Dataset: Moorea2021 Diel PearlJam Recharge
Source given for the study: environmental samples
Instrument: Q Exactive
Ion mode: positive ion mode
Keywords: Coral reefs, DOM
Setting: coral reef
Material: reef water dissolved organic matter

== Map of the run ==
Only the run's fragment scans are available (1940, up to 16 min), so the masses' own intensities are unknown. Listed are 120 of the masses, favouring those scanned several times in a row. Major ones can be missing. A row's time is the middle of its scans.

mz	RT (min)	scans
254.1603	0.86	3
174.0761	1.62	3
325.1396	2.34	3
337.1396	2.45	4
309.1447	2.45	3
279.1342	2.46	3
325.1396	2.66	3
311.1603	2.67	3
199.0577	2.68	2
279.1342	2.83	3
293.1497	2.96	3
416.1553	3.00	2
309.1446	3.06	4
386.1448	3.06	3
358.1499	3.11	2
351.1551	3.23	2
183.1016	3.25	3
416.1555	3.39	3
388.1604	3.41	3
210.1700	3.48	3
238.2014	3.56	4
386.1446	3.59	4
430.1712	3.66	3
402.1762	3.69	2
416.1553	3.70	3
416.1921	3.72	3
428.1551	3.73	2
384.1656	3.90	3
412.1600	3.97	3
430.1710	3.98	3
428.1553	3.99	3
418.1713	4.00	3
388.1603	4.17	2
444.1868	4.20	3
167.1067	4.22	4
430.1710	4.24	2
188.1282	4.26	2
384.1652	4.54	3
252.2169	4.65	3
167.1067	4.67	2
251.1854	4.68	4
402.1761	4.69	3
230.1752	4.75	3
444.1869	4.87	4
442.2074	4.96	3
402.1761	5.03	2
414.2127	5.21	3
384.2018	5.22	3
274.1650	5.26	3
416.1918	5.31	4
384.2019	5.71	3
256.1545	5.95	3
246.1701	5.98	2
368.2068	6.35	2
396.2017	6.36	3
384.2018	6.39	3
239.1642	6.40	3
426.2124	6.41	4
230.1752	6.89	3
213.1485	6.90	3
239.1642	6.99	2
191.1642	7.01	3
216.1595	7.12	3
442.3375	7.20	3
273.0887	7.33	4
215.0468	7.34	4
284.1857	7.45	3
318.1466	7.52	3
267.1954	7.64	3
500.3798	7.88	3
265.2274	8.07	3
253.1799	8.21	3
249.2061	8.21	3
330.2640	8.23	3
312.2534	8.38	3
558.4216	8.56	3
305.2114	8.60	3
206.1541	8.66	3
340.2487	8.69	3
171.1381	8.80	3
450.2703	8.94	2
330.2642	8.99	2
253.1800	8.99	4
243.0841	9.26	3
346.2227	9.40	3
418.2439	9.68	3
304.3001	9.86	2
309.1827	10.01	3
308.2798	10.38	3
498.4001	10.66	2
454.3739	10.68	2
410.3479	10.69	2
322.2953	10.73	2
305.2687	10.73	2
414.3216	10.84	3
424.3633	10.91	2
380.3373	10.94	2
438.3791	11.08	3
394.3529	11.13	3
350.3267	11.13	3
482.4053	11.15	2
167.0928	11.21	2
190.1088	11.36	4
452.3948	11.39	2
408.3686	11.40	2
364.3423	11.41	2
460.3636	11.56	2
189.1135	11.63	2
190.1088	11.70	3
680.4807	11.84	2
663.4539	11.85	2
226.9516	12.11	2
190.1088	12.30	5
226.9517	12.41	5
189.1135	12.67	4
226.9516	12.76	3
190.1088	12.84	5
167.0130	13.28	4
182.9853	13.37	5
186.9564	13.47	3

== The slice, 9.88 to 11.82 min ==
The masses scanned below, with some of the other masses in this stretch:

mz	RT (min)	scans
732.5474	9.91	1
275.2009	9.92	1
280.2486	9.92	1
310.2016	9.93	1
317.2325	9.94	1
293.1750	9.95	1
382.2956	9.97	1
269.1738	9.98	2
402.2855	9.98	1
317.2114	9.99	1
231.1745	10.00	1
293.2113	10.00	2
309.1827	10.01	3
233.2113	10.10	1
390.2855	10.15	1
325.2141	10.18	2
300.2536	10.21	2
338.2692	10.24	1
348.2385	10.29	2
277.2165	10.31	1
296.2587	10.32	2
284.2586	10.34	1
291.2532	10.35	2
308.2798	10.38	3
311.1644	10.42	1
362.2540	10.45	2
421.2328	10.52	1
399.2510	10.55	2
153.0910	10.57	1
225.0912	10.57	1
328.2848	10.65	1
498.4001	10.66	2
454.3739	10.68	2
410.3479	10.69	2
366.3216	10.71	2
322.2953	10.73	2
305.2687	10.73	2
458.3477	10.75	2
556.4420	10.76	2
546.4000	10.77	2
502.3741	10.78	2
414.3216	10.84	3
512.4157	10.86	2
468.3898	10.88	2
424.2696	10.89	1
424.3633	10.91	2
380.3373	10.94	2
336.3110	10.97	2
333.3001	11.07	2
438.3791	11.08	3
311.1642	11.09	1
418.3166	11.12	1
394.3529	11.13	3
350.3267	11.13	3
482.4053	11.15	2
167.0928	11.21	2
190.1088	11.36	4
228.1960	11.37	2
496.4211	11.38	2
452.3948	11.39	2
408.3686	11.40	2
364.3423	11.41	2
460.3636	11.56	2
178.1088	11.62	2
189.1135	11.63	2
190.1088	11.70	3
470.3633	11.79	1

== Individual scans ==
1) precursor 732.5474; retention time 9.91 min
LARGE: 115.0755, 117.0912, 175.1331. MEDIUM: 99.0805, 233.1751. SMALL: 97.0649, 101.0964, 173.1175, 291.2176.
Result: Likely PPG (12), CC(O)COC(C)COC(C)COC(C)COC(C)COC(C)COC(C)COC(C)COC(C)COC(C)COC(C)COC(C)CO (C36H74O13, [M+NH4]+). Class: Organooxygen compounds.
Peaks:
  233.1751: C12H25O4+
  175.1331: C9H19O3+
  117.0912: C6H13O2+
  115.0755: C6H11O2+
  101.0964: C6H13O+
  99.0805: C6H11O+
Possible structures for C36H74O13 [M+NH4]+ (probability):
  PPG (12), CC(O)COC(C)COC(C)COC(C)COC(C)COC(C)COC(C)COC(C)COC(C)COC(C)COC(C)COC(C)CO: 0.89
  other: 0.11

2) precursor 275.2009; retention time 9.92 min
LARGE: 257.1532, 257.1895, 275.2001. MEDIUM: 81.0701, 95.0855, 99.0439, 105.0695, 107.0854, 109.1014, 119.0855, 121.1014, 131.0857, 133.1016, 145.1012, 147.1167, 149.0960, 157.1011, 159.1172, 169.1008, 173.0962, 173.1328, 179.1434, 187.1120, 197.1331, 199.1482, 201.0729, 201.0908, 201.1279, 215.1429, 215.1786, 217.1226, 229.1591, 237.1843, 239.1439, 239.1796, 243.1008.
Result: The ion is C18H27O2+.
Peaks:
  275.2001: C18H27O2+ (precursor)
  257.1895: C18H25O+ (H2O lost)
  239.1796: C18H23+ (2 H2O lost)
  237.1843: C15H25O2+ (C3H2 lost)
  229.1591: C16H21O+ (C2H6O lost)
  217.1226: C14H17O2+ (C4H10 lost)
  215.1429: C15H19O+ (C3H8O lost)
  201.1279: C14H17O+ (C4H10O lost)
  199.1482: C15H19+ (C3H8O2 lost)
  197.1331: C15H17+
  187.1120: C13H15O+ (C5H12O lost)
  179.1434: C12H19O+ (C6H8O lost)
  173.1328: C13H17+ (C5H10O2 lost)
  173.0962: C12H13O+ (C6H14O lost)
  159.1172: C12H15+ (C6H12O2 lost)
  157.1011: C12H13+ (C6H14O2 lost)
  149.0960: C10H13O+ (C8H14O lost)
  147.1167: C11H15+ (C7H12O2 lost)
  145.1012: C11H13+ (C7H14O2 lost)
  133.1016: C10H13+ (C8H14O2 lost)
  131.0857: C10H11+ (C8H16O2 lost)
  121.1014: C9H13+ (C9H14O2 lost)
  119.0855: C9H11+ (C9H16O2 lost)
  109.1014: C8H13+ (C10H14O2 lost)
  107.0854: C8H11+ (C10H16O2 lost)
  105.0695: C8H9+ (C10H18O2 lost)
  99.0439: C5H7O2+ (C13H20 lost)
  95.0855: C7H11+ (C11H16O2 lost)
  81.0701: C6H9+ (C12H18O2 lost)

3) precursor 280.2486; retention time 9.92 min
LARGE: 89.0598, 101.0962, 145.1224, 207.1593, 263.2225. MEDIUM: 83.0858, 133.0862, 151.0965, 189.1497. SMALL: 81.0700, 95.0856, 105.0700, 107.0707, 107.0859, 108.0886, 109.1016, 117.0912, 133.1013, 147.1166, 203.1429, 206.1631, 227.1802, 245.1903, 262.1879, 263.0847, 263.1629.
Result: Likely 1-[2-[2-(2-butoxyethoxy)ethoxy]ethoxy]butane, CCCCOCCOCCOCCOCCCC (C14H30O4, [M+NH4]+). Class: Organooxygen compounds.
Peaks:
  263.2225: C14H31O4+ (NH3 lost)
  207.1593: C10H23O4+ (C4H11N lost)
  151.0965: C6H15O4+ (C8H19N lost)
  145.1224: C8H17O2+
  101.0962: C6H13O+
  83.0858: C6H11+
Possible structures for C14H30O4 [M+NH4]+ (probability):
  1-[2-[2-(2-butoxyethoxy)ethoxy]ethoxy]butane, CCCCOCCOCCOCCOCCCC: 0.71
  CC(C)COCCOCCOCCOCC(C)C: 0.04
  other: 0.25

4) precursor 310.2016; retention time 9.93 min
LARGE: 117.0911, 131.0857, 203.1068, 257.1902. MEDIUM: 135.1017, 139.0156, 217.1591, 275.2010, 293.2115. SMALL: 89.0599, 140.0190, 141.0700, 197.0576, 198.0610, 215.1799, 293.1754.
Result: Ion C17H28NO4+, likely [M+NH4]+ of C17H24O4; structure open.

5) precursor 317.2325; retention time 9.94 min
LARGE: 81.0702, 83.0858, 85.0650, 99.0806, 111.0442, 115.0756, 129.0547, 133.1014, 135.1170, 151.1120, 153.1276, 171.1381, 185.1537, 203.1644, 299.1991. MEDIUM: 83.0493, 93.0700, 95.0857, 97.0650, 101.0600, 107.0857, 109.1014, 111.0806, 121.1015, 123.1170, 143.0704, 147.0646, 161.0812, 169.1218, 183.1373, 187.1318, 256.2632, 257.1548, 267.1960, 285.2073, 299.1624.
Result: Tentative composition C17H33O5+.
Peaks:
  285.2073: C16H29O4+ (CH4O lost)
  267.1960: C16H27O3+
  203.1644: C11H23O3+ (C6H10O2 lost)
  185.1537: C11H21O2+ (C6H12O3 lost)
  183.1373: C11H19O2+ (C6H14O3 lost)
  171.1381: C10H19O2+ (C7H14O3 lost)
  169.1218: C10H17O2+ (C7H16O3 lost)
  161.0812: C7H13O4+ (C10H20O lost)
  153.1276: C10H17O+ (C7H16O4 lost)
  151.1120: C10H15O+
  147.0646: C6H11O4+ (C11H22O lost)
  143.0704: C7H11O3+ (C10H22O2 lost)
  135.1170: C10H15+
  133.1014: C10H13+
  129.0547: C6H9O3+ (C11H24O2 lost)
  123.1170: C9H15+ (C8H18O5 lost)
  121.1015: C9H13+
  115.0756: C6H11O2+
  111.0806: C7H11O+
  111.0442: C6H7O2+
  109.1014: C8H13+
  107.0857: C8H11+
  101.0600: C5H9O2+
  99.0806: C6H11O+
  97.0650: C6H9O+
  95.0857: C7H11+
  93.0700: C7H9+
  85.0650: C5H9O+
  83.0858: C6H11+
  83.0493: C5H7O+
  81.0702: C6H9+

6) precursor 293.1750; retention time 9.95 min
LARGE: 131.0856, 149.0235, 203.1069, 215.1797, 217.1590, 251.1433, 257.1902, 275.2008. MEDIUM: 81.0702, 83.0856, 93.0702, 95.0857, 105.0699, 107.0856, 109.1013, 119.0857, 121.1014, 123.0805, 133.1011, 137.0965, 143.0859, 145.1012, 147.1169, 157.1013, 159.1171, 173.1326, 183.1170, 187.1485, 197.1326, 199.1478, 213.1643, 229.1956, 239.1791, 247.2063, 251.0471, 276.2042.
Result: Comes out with scan 4, and together they fit one molecule, C17H24O4, as [M+NH4]+ there and [M+H]+ here. The ion is then C17H25O4+.
Peaks:
  217.1590: C15H21O+ (C2H4O3 lost)
  215.1797: C16H23+ (CH2O4 lost)
  213.1643: C16H21+ (CH4O4 lost)
  203.1069: C13H15O2+ (C4H10O2 lost)
  199.1478: C15H19+ (C2H6O4 lost)
  197.1326: C15H17+
  187.1485: C14H19+ (C3H6O4 lost)
  183.1170: C14H15+
  173.1326: C13H17+ (C4H8O4 lost)
  159.1171: C12H15+ (C5H10O4 lost)
  157.1013: C12H13+ (C5H12O4 lost)
  149.0235: C8H5O3+ (C9H20O lost)
  147.1169: C11H15+ (C6H10O4 lost)
  145.1012: C11H13+ (C6H12O4 lost)
  143.0859: C11H11+ (C6H14O4 lost)
  137.0965: C9H13O+ (C8H12O3 lost)
  133.1011: C10H13+ (C7H12O4 lost)
  131.0856: C10H11+ (C7H14O4 lost)
  123.0805: C8H11O+ (C9H14O3 lost)
  121.1014: C9H13+ (C8H12O4 lost)
  119.0857: C9H11+ (C8H14O4 lost)
  109.1013: C8H13+ (C9H12O4 lost)
  107.0856: C8H11+ (C9H14O4 lost)
  105.0699: C8H9+ (C9H16O4 lost)
  95.0857: C7H11+ (C10H14O4 lost)
  93.0702: C7H9+
  83.0856: C6H11+
  81.0702: C6H9+

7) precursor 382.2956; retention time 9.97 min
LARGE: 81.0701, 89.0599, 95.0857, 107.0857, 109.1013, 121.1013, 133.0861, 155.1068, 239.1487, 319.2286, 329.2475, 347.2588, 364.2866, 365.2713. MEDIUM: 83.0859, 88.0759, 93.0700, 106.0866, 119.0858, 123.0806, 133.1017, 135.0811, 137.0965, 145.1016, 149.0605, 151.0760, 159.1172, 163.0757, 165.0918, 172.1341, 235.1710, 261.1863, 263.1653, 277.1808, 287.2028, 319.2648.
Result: Ion C22H40NO4+, likely [M+NH4]+ of C22H36O4; structure open.
Peaks:
  347.2588: C22H35O3+ (H2O + NH3 lost)
  329.2475: C22H33O2+ (2 H2O + NH3 lost)
  172.1341: C9H18NO2+
  165.0918: C10H13O2+
  163.0757: C10H11O2+
  159.1172: C12H15+
  155.1068: C9H15O2+
  151.0760: C9H11O2+
  149.0605: C9H9O2+
  145.1016: C11H13+
  137.0965: C9H13O+
  135.0811: C9H11O+
  133.1017: C10H13+
  123.0806: C8H11O+
  121.1013: C9H13+
  119.0858: C9H11+
  109.1013: C8H13+
  107.0857: C8H11+
  95.0857: C7H11+
  93.0700: C7H9+
  83.0859: C6H11+
  81.0701: C6H9+

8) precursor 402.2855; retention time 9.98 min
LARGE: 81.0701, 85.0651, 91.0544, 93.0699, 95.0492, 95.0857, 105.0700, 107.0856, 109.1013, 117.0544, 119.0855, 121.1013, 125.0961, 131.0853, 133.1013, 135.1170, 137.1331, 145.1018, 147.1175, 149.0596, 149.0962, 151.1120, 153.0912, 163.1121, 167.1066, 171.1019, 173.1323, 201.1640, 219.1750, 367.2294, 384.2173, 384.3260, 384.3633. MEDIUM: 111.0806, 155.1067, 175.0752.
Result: Tentative composition C21H40NO6+.
Peaks:
  219.1750: C15H23O+
  201.1640: C15H21+
  175.0752: C11H11O2+
  173.1323: C13H17+
  171.1019: C9H15O3+
  167.1066: C10H15O2+
  163.1121: C11H15O+
  155.1067: C9H15O2+
  153.0912: C9H13O2+
  151.1120: C10H15O+
  149.0962: C10H13O+
  149.0596: C9H9O2+
  147.1175: C11H15+
  145.1018: C11H13+
  137.1331: C10H17+
  135.1170: C10H15+
  133.1013: C10H13+
  131.0853: C10H11+
  125.0961: C8H13O+
  121.1013: C9H13+
  119.0855: C9H11+
  117.0544: C5H9O3+
  111.0806: C7H11O+
  109.1013: C8H13+
  107.0856: C8H11+
  105.0700: C8H9+
  95.0857: C7H11+
  95.0492: C6H7O+
  93.0699: C7H9+
  91.0544: C7H7+
  85.0651: C5H9O+
  81.0701: C6H9+

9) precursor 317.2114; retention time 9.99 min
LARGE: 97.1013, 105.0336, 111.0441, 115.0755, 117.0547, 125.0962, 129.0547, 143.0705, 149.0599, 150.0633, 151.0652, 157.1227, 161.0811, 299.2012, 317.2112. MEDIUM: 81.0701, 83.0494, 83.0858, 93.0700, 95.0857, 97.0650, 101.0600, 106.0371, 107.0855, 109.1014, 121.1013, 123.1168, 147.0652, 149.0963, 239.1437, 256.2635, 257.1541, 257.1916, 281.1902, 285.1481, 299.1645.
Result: Ion C20H29O3+, likely [M+H]+ of C20H28O3; structure open.
Peaks:
  317.2112: C20H29O3+ (precursor)
  299.2012: C20H27O2+ (H2O lost)
  281.1902: C20H25O+ (2 H2O lost)
  257.1541: C17H21O2+ (C3H8O lost)
  239.1437: C17H19O+
  157.1227: C9H17O2+ (C11H12O lost)
  149.0963: C10H13O+ (C10H16O2 lost)
  149.0599: C9H9O2+ (C11H20O lost)
  143.0705: C7H11O3+ (C13H18 lost)
  129.0547: C6H9O3+ (C14H20 lost)
  125.0962: C8H13O+ (C12H16O2 lost)
  123.1168: C9H15+ (C11H14O3 lost)
  121.1013: C9H13+ (C11H16O3 lost)
  117.0547: C5H9O3+
  115.0755: C6H11O2+
  111.0441: C6H7O2+
  109.1014: C8H13+
  107.0855: C8H11+
  105.0336: C7H5O+
  101.0600: C5H9O2+
  97.1013: C7H13+
  97.0650: C6H9O+
  95.0857: C7H11+
  93.0700: C7H9+
  83.0858: C6H11+
  83.0494: C5H7O+
  81.0701: C6H9+

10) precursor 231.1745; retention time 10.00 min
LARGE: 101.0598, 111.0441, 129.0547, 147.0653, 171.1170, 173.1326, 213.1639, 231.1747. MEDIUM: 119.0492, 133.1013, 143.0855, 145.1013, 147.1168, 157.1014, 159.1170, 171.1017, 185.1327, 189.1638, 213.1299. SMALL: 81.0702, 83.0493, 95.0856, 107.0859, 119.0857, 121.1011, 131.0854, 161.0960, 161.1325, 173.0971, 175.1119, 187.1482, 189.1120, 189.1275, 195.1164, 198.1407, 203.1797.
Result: Tentative composition C16H23O+.
Peaks:
  231.1747: C16H23O+ (precursor)
  213.1639: C16H21+ (H2O lost)
  203.1797: C15H23+ (CO lost)
  189.1638: C14H21+ (C2H2O lost)
  189.1275: C13H17O+ (C3H6 lost)
  187.1482: C14H19+ (C2H4O lost)
  185.1327: C14H17+ (C2H6O lost)
  175.1119: C12H15O+ (C4H8 lost)
  173.1326: C13H17+ (C3H6O lost)
  173.0971: C12H13O+ (C4H10 lost)
  171.1170: C13H15+ (C3H8O lost)
  161.1325: C12H17+ (C4H6O lost)
  161.0960: C11H13O+ (C5H10 lost)
  159.1170: C12H15+ (C4H8O lost)
  157.1014: C12H13+ (C4H10O lost)
  147.1168: C11H15+ (C5H8O lost)
  145.1013: C11H13+ (C5H10O lost)
  143.0855: C11H11+ (C5H12O lost)
  133.1013: C10H13+ (C6H10O lost)
  131.0854: C10H11+ (C6H12O lost)
  121.1011: C9H13+ (C7H10O lost)
  119.0857: C9H11+ (C7H12O lost)
  119.0492: C8H7O+ (C8H16 lost)
  107.0859: C8H11+ (C8H12O lost)
  95.0856: C7H11+ (C9H12O lost)
  83.0493: C5H7O+ (C11H16 lost)
  81.0702: C6H9+ (C10H14O lost)

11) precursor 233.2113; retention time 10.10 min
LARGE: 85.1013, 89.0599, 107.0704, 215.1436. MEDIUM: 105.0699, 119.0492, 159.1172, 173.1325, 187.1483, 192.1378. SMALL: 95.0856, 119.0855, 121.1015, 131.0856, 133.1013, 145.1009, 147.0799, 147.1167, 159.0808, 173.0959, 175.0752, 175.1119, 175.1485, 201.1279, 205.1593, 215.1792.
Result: Ion C13H29O3+, likely [M+H]+ of C13H28O3; structure open.
Peaks:
  107.0704: C4H11O3+ (C9H18 lost)
  85.1013: C6H13+ (C7H16O3 lost)

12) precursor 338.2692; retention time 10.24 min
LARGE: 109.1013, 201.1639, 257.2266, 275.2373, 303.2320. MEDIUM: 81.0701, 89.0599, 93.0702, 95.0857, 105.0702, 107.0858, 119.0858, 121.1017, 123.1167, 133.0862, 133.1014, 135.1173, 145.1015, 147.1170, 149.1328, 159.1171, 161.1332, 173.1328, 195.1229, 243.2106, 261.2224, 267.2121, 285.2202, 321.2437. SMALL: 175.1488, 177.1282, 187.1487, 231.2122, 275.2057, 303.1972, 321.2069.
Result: Ion C20H36NO3+, likely [M+NH4]+ of C20H32O3; structure open.
Peaks:
  321.2437: C20H33O3+ (NH3 lost)
  303.2320: C20H31O2+ (H2O + NH3 lost)
  275.2373: C19H31O+ (CH5NO2 lost)
  261.2224: C18H29O+ (C2H7NO2 lost)
  257.2266: C19H29+
  243.2106: C18H27+
  177.1282: C12H17O+ (C8H19NO2 lost)
  175.1488: C13H19+ (C7H17NO3 lost)
  173.1328: C13H17+
  161.1332: C12H17+ (C8H19NO3 lost)
  159.1171: C12H15+
  149.1328: C11H17+ (C9H19NO3 lost)
  147.1170: C11H15+ (C9H21NO3 lost)
  145.1015: C11H13+
  135.1173: C10H15+
  133.1014: C10H13+
  123.1167: C9H15+
  121.1017: C9H13+
  119.0858: C9H11+
  109.1013: C8H13+
  107.0858: C8H11+
  105.0702: C8H9+
  95.0857: C7H11+
  93.0702: C7H9+
  81.0701: C6H9+

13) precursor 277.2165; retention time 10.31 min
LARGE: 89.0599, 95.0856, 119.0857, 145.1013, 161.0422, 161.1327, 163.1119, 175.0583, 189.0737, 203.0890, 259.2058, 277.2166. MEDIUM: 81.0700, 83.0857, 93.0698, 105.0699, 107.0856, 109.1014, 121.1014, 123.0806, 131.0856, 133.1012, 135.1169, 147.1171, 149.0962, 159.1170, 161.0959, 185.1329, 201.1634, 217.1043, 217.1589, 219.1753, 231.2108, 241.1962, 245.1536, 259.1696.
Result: The ion is C18H29O2+.
Peaks:
  277.2166: C18H29O2+ (precursor)
  259.2058: C18H27O+ (H2O lost)
  241.1962: C18H25+ (2 H2O lost)
  231.2108: C17H27+ (CH2O2 lost)
  219.1753: C15H23O+ (C3H6O lost)
  217.1589: C15H21O+ (C3H8O lost)
  201.1634: C15H21+ (C3H8O2 lost)
  163.1119: C11H15O+ (C7H14O lost)
  161.1327: C12H17+ (C6H12O2 lost)
  161.0959: C11H13O+ (C7H16O lost)
  159.1170: C12H15+ (C6H14O2 lost)
  149.0962: C10H13O+ (C8H16O lost)
  147.1171: C11H15+ (C7H14O2 lost)
  145.1013: C11H13+ (C7H16O2 lost)
  135.1169: C10H15+ (C8H14O2 lost)
  133.1012: C10H13+ (C8H16O2 lost)
  131.0856: C10H11+ (C8H18O2 lost)
  123.0806: C8H11O+ (C10H18O lost)
  121.1014: C9H13+ (C9H16O2 lost)
  119.0857: C9H11+ (C9H18O2 lost)
  109.1014: C8H13+ (C10H16O2 lost)
  107.0856: C8H11+ (C10H18O2 lost)
  105.0699: C8H9+ (C10H20O2 lost)
  95.0856: C7H11+ (C11H18O2 lost)
  93.0698: C7H9+ (C11H20O2 lost)
  83.0857: C6H11+ (C12H18O2 lost)
  81.0700: C6H9+ (C12H20O2 lost)

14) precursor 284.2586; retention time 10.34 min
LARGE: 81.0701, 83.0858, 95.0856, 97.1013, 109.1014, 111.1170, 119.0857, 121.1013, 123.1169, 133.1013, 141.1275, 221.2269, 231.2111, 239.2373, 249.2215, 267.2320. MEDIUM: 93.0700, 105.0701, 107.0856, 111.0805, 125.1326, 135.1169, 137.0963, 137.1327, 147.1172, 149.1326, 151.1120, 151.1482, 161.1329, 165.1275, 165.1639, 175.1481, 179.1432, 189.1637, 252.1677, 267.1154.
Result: The ion is C17H34NO2+.
Peaks:
  267.2320: C17H31O2+ (NH3 lost)
  249.2215: C17H29O+ (H2O + NH3 lost)
  239.2373: C16H31O+ (CH3NO lost)
  231.2111: C17H27+ (2 H2O + NH3 lost)
  221.2269: C16H29+ (CH5NO2 lost)
  189.1637: C14H21+
  165.1639: C12H21+ (C5H13NO2 lost)
  151.1482: C11H19+ (C6H15NO2 lost)
  151.1120: C10H15O+
  149.1326: C11H17+
  147.1172: C11H15+
  141.1275: C9H17O+ (C8H17NO lost)
  137.1327: C10H17+ (C7H17NO2 lost)
  137.0963: C9H13O+
  135.1169: C10H15+
  133.1013: C10H13+
  125.1326: C9H17+ (C8H17NO2 lost)
  123.1169: C9H15+ (C8H19NO2 lost)
  121.1013: C9H13+
  119.0857: C9H11+
  111.1170: C8H15+ (C9H19NO2 lost)
  111.0805: C7H11O+ (C10H23NO lost)
  109.1014: C8H13+ (C9H21NO2 lost)
  107.0856: C8H11+
  105.0701: C8H9+
  97.1013: C7H13+ (C10H21NO2 lost)
  95.0856: C7H11+ (C10H23NO2 lost)
  93.0700: C7H9+
  83.0858: C6H11+
  81.0701: C6H9+

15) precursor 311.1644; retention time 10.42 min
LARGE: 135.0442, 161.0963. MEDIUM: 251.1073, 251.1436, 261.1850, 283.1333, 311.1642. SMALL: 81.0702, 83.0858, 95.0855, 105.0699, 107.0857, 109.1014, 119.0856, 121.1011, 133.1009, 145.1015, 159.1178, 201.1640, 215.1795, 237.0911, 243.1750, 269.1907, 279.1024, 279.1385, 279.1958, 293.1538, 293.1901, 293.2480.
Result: The ion is C20H23O3+. Class: Linear 1,3-diarylpropanoids.
Peaks:
  311.1642: C20H23O3+ (precursor)
  283.1333: C18H19O3+ (C2H4 lost)
  251.1436: C18H19O+ (C2H4O2 lost)
  251.1073: C17H15O2+ (C3H8O lost)
  237.0911: C16H13O2+ (C4H10O lost)
  161.0963: C11H13O+ (C9H10O2 lost)
  135.0442: C8H7O2+ (C12H16O lost)
  109.1014: C8H13+
  95.0855: C7H11+

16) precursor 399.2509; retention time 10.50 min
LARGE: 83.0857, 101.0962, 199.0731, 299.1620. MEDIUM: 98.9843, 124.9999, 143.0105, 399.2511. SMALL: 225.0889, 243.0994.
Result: [M+H]+ of Tri(butoxyethyl)phosphate (C18H39O7P); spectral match. CCCCOCCOP(=O)(OCCOCCCC)OCCOCCCC Regioisomers cannot be ruled out by MS2. Belongs to Organic acids and derivatives / Organic phosphoric acids and derivatives.
Peaks:
  399.2511: C18H40O7P+ (precursor)
  299.1620: C12H28O6P+ (C6H12O lost)
  243.0994: C8H20O6P+ (C10H20O lost)
  225.0889: C8H18O5P+ (C10H22O2 lost)
  199.0731: C6H16O5P+
  143.0105: C2H8O5P+
  124.9999: C2H6O4P+
  101.0962: C6H13O+
  98.9843: H4O4P+
  83.0857: C6H11+

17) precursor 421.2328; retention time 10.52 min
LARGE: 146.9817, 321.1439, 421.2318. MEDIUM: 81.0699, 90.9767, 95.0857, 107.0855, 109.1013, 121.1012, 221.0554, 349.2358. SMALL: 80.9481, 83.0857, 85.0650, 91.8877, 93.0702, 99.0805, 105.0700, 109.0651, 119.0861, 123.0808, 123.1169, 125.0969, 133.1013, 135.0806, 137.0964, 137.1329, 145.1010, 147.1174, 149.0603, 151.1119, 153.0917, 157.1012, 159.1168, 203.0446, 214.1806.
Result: Appears at about the same time as scan 16, and the two masses fit one molecule, C18H39O7P, as [M+H]+ there and [M+Na]+ here. [M+Na]+ of C18H39O7P: Tri(butoxyethyl)phosphate, CCCCOCCOP(=O)(OCCOCCCC)OCCOCCCC.
Peaks:
  421.2318: C18H39NaO7P+ (precursor)
  321.1439: C12H27NaO6P+ (C6H12O lost)
  221.0554: C6H15NaO5P+
  203.0446: C6H13NaO4P+
  159.1168: C12H15+
  157.1012: C12H13+
  153.0917: C9H13O2+
  151.1119: C10H15O+
  149.0603: C9H9O2+
  147.1174: C11H15+
  146.9817: C2H5NaO4P+
  145.1010: C11H13+
  137.1329: C10H17+
  137.0964: C9H13O+
  135.0806: C9H11O+
  133.1013: C10H13+
  125.0969: C8H13O+
  123.1169: C9H15+
  123.0808: C8H11O+
  121.1012: C9H13+
  119.0861: C9H11+
  109.1013: C8H13+
  109.0651: C7H9O+
  107.0855: C8H11+
  105.0700: C8H9+
  99.0805: C6H11O+
  95.0857: C7H11+
  93.0702: C7H9+
  85.0650: C5H9O+
  83.0857: C6H11+
  81.0699: C6H9+
Possible structures for C18H39O7P [M+Na]+ (probability):
  Tri(butoxyethyl)phosphate, CCCCOCCOP(=O)(OCCOCCCC)OCCOCCCC: 1.00
  other: 0.00

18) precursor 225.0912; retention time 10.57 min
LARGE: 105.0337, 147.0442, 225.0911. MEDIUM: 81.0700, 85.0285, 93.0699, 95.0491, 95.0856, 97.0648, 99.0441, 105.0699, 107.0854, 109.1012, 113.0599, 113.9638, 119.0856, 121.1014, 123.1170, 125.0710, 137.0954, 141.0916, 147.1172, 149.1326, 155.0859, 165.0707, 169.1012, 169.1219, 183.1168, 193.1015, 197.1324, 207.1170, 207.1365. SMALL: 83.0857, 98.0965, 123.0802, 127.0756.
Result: Tentatively Dibenzoylmethane, O=C(CC(=O)c1ccccc1)c1ccccc1 (C15H12O2, [M+H]+). This spectrum alone may not be enough to confirm it.
Peaks:
  225.0911: C15H13O2+ (precursor)
  169.1012: C13H13+ (C2O2 lost)
  165.0707: C13H9+ (C2H4O2 lost)
  155.0859: C12H11+ (C3H2O2 lost)
  147.0442: C9H7O2+ (C6H6 lost)
  105.0699: C8H9+ (C7H4O2 lost)
  105.0337: C7H5O+ (C8H8O lost)
  99.0441: C5H7O2+ (C10H6 lost)
  95.0491: C6H7O+ (C9H6O lost)
  93.0699: C7H9+ (C8H4O2 lost)
  85.0285: C4H5O2+ (C11H8 lost)
Possible structures for C15H12O2 [M+H]+ (probability):
  Dibenzoylmethane, O=C(CC(=O)c1ccccc1)c1ccccc1: 0.52
  other: 0.48

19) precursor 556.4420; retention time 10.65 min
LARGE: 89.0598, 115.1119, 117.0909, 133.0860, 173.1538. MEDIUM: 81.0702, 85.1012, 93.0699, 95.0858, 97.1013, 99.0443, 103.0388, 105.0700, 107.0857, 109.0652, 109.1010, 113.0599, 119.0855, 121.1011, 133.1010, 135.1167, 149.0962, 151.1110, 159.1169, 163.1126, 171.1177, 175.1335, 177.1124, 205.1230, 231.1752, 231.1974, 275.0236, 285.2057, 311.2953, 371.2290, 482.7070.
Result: Ion C28H62NO9+, likely [M+NH4]+ of C28H58O9; structure open. Class: Organooxygen compounds.
Peaks:
  371.2290: C16H35O9+ (C12H27N lost)
  285.2057: C16H29O4+
  231.1752: C16H23O+
  205.1230: C13H17O2+
  177.1124: C8H17O4+
  175.1335: C9H19O3+
  173.1538: C10H21O2+
  171.1177: C13H15+
  163.1126: C11H15O+
  159.1169: C12H15+
  151.1110: C10H15O+
  149.0962: C10H13O+
  135.1167: C10H15+
  133.1010: C10H13+
  133.0860: C6H13O3+
  121.1011: C9H13+
  119.0855: C9H11+
  117.0909: C6H13O2+
  115.1119: C7H15O+
  113.0599: C6H9O2+
  109.1010: C8H13+
  109.0652: C7H9O+
  107.0857: C8H11+
  105.0700: C8H9+
  103.0388: C4H7O3+
  99.0443: C5H7O2+
  97.1013: C7H13+
  95.0858: C7H11+
  93.0699: C7H9+
  89.0598: C4H9O2+
  85.1012: C6H13+
  81.0702: C6H9+

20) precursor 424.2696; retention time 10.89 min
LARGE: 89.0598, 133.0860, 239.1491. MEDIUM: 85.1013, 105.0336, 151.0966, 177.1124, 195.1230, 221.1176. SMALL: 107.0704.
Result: The ion is C23H38NO6+.
Peaks:
  239.1491: C10H23O6+ (C13H15N lost)
  221.1176: C13H17O3+
  195.1230: C8H19O5+
  151.0966: C6H15O4+
  105.0336: C7H5O+
  85.1013: C6H13+

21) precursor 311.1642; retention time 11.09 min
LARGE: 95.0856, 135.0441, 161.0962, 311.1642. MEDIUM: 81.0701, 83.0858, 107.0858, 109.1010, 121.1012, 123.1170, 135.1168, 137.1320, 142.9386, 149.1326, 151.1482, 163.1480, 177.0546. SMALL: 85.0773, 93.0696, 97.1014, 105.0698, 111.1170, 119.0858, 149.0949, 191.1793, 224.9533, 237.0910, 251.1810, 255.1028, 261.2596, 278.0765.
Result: [M+H]+ of C20H22O3. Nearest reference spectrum Avobenzone, COc1ccc(C(=O)CC(=O)c2ccc(C(C)(C)C)cc2)cc1; the fit is partial, so an isomer is as likely. (Linear 1,3-diarylpropanoids).
Peaks:
  311.1642: C20H23O3+ (precursor)
  255.1028: C16H15O3+ (C4H8 lost)
  237.0910: C16H13O2+ (C4H10O lost)
  177.0546: C10H9O3+ (C10H14 lost)
  161.0962: C11H13O+ (C9H10O2 lost)
  149.1326: C11H17+ (C9H6O3 lost)
  137.1320: C10H17+ (C10H6O3 lost)
  135.1168: C10H15+ (C10H8O3 lost)
  135.0441: C8H7O2+ (C12H16O lost)
  123.1170: C9H15+ (C11H8O3 lost)
  121.1012: C9H13+ (C11H10O3 lost)
  111.1170: C8H15+
  109.1010: C8H13+
  97.1014: C7H13+
  95.0856: C7H11+

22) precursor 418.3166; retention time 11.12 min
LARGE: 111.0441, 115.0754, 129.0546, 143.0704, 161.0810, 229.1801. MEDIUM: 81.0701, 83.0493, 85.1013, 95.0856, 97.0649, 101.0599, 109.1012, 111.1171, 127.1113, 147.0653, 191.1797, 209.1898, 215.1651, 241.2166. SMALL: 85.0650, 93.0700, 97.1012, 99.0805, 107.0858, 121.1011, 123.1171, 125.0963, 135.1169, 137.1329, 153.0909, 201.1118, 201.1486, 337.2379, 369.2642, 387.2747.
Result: Ion C22H44NO6+, likely [M+NH4]+ of C22H40O6; structure open. Class: Fatty Acyls.
Peaks:
  241.2166: C15H29O2+ (C7H15NO4 lost)
  229.1801: C13H25O3+ (C9H19NO3 lost)
  215.1651: C12H23O3+
  209.1898: C14H25O+
  201.1486: C11H21O3+
  191.1797: C14H23+
  161.0810: C7H13O4+
  147.0653: C6H11O4+
  143.0704: C7H11O3+
  135.1169: C10H15+
  129.0546: C6H9O3+
  127.1113: C8H15O+
  125.0963: C8H13O+
  115.0754: C6H11O2+
  111.1171: C8H15+
  111.0441: C6H7O2+
  109.1012: C8H13+
  101.0599: C5H9O2+
  97.0649: C6H9O+
  95.0856: C7H11+
  85.1013: C6H13+
  85.0650: C5H9O+
  83.0493: C5H7O+
  81.0701: C6H9+

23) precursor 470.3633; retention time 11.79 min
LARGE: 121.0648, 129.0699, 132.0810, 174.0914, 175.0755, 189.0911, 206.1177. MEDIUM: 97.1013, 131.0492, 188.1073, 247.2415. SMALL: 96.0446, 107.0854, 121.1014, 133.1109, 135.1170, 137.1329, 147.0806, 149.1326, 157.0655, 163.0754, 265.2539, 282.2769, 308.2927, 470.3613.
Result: Tentative composition C30H48NO3+.
Peaks:
  470.3613: C30H48NO3+ (precursor)
  247.2415: C18H31+
  206.1177: C12H16NO2+
  189.0911: C12H13O2+
  188.1073: C12H14NO+
  175.0755: C11H11O2+
  174.0914: C11H12NO+
  163.0754: C10H11O2+
  157.0655: C11H9O+
  135.1170: C10H15+
  132.0810: C9H10N+
  131.0492: C9H7O+
  129.0699: C10H9+
  121.0648: C8H9O+
  97.1013: C7H13+

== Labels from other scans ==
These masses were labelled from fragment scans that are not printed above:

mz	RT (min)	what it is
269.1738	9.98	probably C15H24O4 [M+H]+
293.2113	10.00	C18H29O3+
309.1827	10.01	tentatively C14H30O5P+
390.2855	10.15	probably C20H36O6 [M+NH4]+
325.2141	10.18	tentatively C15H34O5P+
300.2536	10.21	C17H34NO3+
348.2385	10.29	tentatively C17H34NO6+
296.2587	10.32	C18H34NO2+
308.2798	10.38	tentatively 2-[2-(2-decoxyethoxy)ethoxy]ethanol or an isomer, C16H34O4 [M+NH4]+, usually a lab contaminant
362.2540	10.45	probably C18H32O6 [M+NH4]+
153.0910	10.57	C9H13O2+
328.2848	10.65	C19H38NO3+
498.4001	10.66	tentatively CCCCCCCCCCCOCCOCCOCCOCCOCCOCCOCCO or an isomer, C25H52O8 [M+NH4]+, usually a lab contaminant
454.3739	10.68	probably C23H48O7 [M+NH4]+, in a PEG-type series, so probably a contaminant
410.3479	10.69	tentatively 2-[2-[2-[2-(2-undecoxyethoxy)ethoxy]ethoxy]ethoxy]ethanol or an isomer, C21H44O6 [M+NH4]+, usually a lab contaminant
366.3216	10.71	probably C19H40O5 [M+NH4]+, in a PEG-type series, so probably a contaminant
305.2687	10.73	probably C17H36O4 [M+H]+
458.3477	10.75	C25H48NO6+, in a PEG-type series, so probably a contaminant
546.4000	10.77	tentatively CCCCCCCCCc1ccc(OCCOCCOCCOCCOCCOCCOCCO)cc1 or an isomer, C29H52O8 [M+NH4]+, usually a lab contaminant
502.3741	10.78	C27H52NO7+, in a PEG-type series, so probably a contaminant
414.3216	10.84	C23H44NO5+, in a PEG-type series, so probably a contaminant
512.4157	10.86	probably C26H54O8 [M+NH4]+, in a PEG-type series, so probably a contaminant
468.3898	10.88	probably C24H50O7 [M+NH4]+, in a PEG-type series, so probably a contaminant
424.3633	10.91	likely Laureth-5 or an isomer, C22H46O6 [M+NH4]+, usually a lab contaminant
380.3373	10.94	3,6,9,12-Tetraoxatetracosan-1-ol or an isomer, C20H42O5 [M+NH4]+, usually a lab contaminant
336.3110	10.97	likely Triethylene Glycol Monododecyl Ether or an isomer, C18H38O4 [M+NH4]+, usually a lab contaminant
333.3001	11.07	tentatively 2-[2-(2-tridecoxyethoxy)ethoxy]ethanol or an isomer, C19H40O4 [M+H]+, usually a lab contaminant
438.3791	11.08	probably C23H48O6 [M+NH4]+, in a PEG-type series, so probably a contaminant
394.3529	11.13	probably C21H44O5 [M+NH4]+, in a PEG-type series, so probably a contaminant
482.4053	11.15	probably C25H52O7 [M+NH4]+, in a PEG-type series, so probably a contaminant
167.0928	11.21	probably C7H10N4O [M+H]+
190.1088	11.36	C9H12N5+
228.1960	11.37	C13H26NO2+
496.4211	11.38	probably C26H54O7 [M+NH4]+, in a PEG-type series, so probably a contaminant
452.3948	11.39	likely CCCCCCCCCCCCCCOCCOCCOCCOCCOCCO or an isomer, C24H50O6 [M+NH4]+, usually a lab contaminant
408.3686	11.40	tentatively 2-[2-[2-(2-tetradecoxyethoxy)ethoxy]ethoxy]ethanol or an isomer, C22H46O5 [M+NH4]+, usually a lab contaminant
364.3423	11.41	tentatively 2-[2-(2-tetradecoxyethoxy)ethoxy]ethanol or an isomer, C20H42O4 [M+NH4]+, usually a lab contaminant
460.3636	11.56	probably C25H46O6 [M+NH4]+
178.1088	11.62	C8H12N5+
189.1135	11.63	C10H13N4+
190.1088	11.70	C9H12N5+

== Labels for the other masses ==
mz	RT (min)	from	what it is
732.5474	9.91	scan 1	likely PPG (12), C36H74O13 [M+NH4]+, usually a lab contaminant
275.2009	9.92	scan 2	C18H27O2+
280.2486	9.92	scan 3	likely 1-[2-[2-(2-butoxyethoxy)ethoxy]ethoxy]butane, C14H30O4 [M+NH4]+, usually a lab contaminant
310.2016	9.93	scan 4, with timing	probably [M+NH4]+ of the molecule that gives 293.1750 (C17H24O4)
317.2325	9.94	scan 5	tentatively C17H33O5+
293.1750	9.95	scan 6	probably C17H24O4 [M+H]+
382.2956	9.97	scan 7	probably C22H36O4 [M+NH4]+
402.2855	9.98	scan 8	tentatively C21H40NO6+
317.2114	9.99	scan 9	probably C20H28O3 [M+H]+
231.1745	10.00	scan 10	tentatively C16H23O+
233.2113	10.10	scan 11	probably C13H28O3 [M+H]+
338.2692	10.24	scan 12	probably C20H32O3 [M+NH4]+
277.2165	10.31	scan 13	C18H29O2+
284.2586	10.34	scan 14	C17H34NO2+
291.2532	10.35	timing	probably [M+H]+ of the molecule that gives 308.2798 (tentatively 2-[2-(2-decoxyethoxy)ethoxy]ethanol or an isomer), usually a lab contaminant
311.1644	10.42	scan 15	C20H23O3+
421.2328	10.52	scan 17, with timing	probably [M+Na]+ of the molecule that gives 399.2510 (putatively Tri(butoxyethyl)phosphate), usually a lab contaminant
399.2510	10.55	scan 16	putatively Tri(butoxyethyl)phosphate, C18H39O7P [M+H]+, usually a lab contaminant
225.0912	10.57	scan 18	tentatively Dibenzoylmethane, C15H12O2 [M+H]+
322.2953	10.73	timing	probably [M+NH4]+ of the molecule that gives 305.2687 (C17H36O4)
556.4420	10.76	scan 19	probably C28H58O9 [M+NH4]+, in a PEG-type series, so probably a contaminant
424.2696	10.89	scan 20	C23H38NO6+
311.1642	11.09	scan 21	tentatively Avobenzone or an isomer, C20H22O3 [M+H]+
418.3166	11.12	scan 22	probably C22H40O6 [M+NH4]+
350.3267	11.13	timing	probably [M+NH4]+ of the molecule that gives 333.3001 (tentatively 2-[2-(2-tridecoxyethoxy)ethoxy]ethanol or an isomer), usually a lab contaminant
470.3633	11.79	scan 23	tentatively C30H48NO3+

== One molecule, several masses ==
- At 9.95 min, 2 masses probably come from one molecule, C17H24O4: 293.1750 [M+H]+ and 310.2016 [M+NH4]+.
- At 10.38 min, 2 masses probably come from one molecule, tentatively 2-[2-(2-decoxyethoxy)ethoxy]ethanol or an isomer (C16H34O4), usually a lab contaminant: 308.2798 [M+NH4]+ and 291.2532 [M+H]+.
- At 10.55 min, 2 masses probably come from one molecule, putatively Tri(butoxyethyl)phosphate (C18H39O7P), usually a lab contaminant: 399.2510 [M+H]+ and 421.2328 [M+Na]+.
- At 10.73 min, 2 masses probably come from one molecule, C17H36O4: 305.2687 [M+H]+ and 322.2953 [M+NH4]+.
- At 11.07 min, 2 masses probably come from one molecule, tentatively 2-[2-(2-tridecoxyethoxy)ethoxy]ethanol or an isomer (C19H40O4), usually a lab contaminant: 333.3001 [M+H]+ and 350.3267 [M+NH4]+.